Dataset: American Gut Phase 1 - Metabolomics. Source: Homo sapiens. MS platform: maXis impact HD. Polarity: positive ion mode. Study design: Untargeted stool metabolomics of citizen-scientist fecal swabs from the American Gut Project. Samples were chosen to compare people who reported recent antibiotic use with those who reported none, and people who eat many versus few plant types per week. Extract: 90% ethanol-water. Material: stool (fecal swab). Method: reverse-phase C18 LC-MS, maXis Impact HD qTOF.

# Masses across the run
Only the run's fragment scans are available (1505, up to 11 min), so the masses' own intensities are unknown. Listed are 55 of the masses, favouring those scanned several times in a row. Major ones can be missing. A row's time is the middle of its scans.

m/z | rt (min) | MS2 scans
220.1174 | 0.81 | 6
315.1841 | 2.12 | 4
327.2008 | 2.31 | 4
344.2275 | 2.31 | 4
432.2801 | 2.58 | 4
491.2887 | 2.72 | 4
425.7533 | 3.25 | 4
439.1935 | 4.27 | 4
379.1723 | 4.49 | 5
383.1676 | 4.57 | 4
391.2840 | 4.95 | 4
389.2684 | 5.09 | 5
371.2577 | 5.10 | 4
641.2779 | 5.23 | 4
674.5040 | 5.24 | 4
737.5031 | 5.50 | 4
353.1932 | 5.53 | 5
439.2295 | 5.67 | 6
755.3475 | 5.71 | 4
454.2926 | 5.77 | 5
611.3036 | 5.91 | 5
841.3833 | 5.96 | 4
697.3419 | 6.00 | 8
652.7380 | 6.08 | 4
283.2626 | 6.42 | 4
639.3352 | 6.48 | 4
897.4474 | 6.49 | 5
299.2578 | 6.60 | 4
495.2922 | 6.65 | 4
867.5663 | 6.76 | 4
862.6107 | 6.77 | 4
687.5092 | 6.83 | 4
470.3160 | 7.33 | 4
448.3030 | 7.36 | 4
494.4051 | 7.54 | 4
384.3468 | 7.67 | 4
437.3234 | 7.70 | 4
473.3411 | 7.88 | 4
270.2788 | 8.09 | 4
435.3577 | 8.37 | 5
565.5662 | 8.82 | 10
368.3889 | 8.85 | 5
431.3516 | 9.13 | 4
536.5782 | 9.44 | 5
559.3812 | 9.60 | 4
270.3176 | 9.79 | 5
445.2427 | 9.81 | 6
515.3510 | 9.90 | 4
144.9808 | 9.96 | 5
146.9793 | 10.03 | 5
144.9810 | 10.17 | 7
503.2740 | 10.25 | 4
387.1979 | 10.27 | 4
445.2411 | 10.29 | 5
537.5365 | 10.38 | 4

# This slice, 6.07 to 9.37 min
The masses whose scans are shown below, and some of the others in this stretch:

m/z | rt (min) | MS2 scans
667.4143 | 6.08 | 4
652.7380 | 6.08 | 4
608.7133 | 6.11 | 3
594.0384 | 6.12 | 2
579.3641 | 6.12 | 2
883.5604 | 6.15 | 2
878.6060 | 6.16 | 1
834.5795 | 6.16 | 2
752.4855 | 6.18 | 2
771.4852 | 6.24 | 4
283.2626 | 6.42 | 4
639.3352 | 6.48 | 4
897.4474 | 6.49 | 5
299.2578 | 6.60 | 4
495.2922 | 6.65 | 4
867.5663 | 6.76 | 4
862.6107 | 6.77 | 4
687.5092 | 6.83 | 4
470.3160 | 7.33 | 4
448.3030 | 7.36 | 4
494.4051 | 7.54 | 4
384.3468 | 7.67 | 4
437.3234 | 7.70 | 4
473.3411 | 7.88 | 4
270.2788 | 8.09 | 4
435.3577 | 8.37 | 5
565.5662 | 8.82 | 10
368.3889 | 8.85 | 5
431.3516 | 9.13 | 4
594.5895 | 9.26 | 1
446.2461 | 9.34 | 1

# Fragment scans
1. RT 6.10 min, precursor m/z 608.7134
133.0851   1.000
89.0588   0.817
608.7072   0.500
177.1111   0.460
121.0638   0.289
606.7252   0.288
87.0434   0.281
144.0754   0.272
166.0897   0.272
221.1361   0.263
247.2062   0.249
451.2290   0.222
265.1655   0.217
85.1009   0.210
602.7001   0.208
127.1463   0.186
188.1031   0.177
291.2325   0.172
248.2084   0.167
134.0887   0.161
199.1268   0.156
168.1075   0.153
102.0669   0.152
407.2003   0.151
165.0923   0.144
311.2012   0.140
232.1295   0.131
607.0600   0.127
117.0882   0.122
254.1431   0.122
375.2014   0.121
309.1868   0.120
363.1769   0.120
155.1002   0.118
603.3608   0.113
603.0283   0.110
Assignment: By mass alone: 89.0588 C4H9O2+, 87.0434 C4H7O2+, 85.1009 C6H13+.

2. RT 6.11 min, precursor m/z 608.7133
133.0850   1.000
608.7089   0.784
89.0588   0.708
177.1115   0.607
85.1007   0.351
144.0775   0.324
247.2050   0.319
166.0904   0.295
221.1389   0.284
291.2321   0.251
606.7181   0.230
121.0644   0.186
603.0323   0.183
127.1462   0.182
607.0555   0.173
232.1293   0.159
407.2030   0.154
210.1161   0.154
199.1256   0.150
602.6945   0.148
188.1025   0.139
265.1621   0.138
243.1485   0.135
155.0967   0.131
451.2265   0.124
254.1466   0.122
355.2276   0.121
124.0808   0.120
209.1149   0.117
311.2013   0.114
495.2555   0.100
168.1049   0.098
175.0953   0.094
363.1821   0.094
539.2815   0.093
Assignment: By mass alone: 89.0588 C4H9O2+, 85.1007 C6H13+.

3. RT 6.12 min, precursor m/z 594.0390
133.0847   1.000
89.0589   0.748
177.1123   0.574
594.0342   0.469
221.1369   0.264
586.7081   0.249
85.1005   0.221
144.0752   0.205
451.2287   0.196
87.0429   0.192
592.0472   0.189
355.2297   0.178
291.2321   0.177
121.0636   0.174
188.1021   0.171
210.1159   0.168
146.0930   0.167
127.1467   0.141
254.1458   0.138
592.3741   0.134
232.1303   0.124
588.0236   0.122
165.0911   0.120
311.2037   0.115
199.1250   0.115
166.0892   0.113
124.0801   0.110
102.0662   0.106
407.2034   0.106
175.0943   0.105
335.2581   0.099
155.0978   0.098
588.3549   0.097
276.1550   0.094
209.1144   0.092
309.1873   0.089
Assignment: By mass alone: 89.0589 C4H9O2+, 87.0429 C4H7O2+, 85.1005 C6H13+.

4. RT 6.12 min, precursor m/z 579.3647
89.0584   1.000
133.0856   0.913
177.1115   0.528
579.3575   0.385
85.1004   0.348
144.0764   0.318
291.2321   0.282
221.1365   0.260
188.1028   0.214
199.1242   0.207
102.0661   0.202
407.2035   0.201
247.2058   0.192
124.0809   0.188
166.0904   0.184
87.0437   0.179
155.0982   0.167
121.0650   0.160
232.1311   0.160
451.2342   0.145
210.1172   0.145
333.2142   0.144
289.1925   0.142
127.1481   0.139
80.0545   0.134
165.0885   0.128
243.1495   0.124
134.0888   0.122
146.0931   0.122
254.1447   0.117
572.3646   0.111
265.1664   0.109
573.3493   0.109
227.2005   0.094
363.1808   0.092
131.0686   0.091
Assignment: By mass alone: 127.1481 C9H19+, 121.0650 C8H9O+, 87.0437 C4H7O2+, 85.1004 C6H13+.

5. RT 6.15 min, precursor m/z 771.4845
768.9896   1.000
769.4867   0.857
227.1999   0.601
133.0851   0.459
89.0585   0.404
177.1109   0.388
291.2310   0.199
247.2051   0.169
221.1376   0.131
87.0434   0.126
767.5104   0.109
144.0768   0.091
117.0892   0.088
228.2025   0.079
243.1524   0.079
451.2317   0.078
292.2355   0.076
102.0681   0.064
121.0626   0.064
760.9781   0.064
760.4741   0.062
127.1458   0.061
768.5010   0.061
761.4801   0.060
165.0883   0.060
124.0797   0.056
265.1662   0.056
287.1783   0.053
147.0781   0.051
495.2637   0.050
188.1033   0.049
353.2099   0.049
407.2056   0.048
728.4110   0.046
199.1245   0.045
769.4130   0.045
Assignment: Best ion formula, uncertain: C39H72NaO13+. A better scan would help confirm this.

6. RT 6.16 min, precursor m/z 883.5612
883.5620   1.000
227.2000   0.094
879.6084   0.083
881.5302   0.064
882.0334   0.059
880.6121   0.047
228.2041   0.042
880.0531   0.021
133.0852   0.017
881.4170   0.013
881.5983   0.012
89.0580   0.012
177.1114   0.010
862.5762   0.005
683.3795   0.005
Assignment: Tentatively CCCCCCCCCCCC(=O)OCCOCCOCCOCCOCCOCCOCCOCCOCCOCCOCCOCCOCCOCCOCCO or a related isomer (C42H84O17, [M+Na]+).

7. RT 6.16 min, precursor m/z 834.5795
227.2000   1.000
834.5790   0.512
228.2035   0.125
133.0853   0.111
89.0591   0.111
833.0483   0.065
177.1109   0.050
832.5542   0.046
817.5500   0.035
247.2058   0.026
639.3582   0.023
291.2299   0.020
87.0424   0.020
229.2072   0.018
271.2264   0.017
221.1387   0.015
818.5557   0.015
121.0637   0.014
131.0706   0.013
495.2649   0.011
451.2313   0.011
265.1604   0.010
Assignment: Likely CCCCCCCCCCCC(=O)OCCOCCOCCOCCOCCOCCOCCOCCOCCOCCOCCOCCOCCOCCO or a close isomer (C40H80O16, [M+NH4]+).
Peak assignments: m/z 834.5790 precursor; m/z 227.2000 C14H27O2+; m/z 133.0853 C6H13O3+; m/z 89.0591 C4H9O2+

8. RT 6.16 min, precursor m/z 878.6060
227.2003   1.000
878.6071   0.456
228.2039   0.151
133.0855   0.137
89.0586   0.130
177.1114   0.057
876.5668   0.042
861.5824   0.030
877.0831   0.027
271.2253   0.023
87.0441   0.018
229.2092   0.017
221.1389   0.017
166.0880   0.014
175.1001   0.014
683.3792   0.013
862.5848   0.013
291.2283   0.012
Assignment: Elutes with scan 6, and the two masses fit one molecule, C42H84O17, as [M+Na]+ there and [M+NH4]+ here. Likely CCCCCCCCCCCC(=O)OCCOCCOCCOCCOCCOCCOCCOCCOCCOCCOCCOCCOCCOCCOCCO or a close isomer (C42H84O17, [M+NH4]+).
Peak assignments: m/z 878.6071 precursor; m/z 227.2003 C14H27O2+; m/z 133.0855 C6H13O3+; m/z 89.0586 C4H9O2+

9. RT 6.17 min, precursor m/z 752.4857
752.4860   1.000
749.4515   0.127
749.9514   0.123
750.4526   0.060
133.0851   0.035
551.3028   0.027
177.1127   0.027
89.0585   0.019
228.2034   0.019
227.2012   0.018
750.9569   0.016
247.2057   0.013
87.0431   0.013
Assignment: By mass alone: 89.0585 C4H9O2+, 87.0431 C4H7O2+.

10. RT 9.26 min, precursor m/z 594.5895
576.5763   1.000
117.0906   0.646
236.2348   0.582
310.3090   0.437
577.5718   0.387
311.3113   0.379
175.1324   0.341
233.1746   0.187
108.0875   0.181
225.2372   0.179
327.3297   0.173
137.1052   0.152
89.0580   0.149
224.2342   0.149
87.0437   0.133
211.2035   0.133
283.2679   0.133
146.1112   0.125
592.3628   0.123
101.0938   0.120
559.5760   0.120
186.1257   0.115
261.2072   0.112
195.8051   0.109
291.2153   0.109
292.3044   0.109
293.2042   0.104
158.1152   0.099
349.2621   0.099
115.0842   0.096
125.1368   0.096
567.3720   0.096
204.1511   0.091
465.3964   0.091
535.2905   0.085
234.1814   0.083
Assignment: Mass differences fit H2O to 576.5763. By mass alone: 87.0437 C4H7O2+.

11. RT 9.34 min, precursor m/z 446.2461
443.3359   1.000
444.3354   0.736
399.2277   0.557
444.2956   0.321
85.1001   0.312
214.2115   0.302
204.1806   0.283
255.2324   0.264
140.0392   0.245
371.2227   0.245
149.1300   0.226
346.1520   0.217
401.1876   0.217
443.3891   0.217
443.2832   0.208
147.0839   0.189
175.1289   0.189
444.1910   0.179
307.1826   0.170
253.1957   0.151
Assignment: Mass differences fit C2H7N to 401.1876. By mass alone: 85.1001 C6H13+.

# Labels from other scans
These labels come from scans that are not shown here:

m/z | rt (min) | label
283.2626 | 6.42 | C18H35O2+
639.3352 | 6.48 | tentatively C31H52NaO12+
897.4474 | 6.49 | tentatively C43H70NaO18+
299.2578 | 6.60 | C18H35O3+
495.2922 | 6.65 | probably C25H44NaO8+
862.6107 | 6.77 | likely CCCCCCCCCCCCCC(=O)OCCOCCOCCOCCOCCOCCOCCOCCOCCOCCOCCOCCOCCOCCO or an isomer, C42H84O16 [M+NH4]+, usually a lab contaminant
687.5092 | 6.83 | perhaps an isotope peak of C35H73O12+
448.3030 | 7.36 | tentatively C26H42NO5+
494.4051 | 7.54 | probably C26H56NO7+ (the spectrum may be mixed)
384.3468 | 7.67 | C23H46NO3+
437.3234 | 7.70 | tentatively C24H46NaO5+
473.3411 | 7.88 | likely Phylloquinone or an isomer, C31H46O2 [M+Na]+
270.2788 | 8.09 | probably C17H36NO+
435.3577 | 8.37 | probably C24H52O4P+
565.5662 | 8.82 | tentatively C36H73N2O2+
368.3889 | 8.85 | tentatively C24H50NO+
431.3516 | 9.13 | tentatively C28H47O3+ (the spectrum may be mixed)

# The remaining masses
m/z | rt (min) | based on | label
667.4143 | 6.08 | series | probably a PEG-type polymer or detergent, in a series with steps of C2H4O
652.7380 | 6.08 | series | probably a PEG-type polymer or detergent, in a series with steps of C2H4O
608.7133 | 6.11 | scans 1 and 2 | unassigned
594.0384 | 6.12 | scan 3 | unassigned
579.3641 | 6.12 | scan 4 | unassigned
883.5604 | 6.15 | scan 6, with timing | probably [M+Na]+ of the molecule that gives 878.6060 (C42H84O17), usually a lab contaminant
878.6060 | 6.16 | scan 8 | likely CCCCCCCCCCCC(=O)OCCOCCOCCOCCOCCOCCOCCOCCOCCOCCOCCOCCOCCOCCOCCO or an isomer, C42H84O17 [M+NH4]+, usually a lab contaminant
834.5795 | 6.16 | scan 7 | likely CCCCCCCCCCCC(=O)OCCOCCOCCOCCOCCOCCOCCOCCOCCOCCOCCOCCOCCOCCO or an isomer, C40H80O16 [M+NH4]+, usually a lab contaminant
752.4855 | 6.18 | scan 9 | unassigned
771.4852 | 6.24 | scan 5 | tentatively C39H72NaO13+
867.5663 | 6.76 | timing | probably [M+Na]+ of the molecule that gives 862.6107 (C42H84O16), usually a lab contaminant
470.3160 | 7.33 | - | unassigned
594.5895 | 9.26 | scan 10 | unassigned
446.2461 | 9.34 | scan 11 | unassigned

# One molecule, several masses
- At 6.16 min, 2 masses probably come from one molecule, likely CCCCCCCCCCCC(=O)OCCOCCOCCOCCOCCOCCOCCOCCOCCOCCOCCOCCOCCOCCOCCO or an isomer (C42H84O17), usually a lab contaminant: 878.6060 [M+NH4]+ and 883.5604 [M+Na]+.
- At 6.77 min, 2 masses probably come from one molecule, likely CCCCCCCCCCCCCC(=O)OCCOCCOCCOCCOCCOCCOCCOCCOCCOCCOCCOCCOCCOCCO or an isomer (C42H84O16), usually a lab contaminant: 862.6107 [M+NH4]+ and 867.5663 [M+Na]+.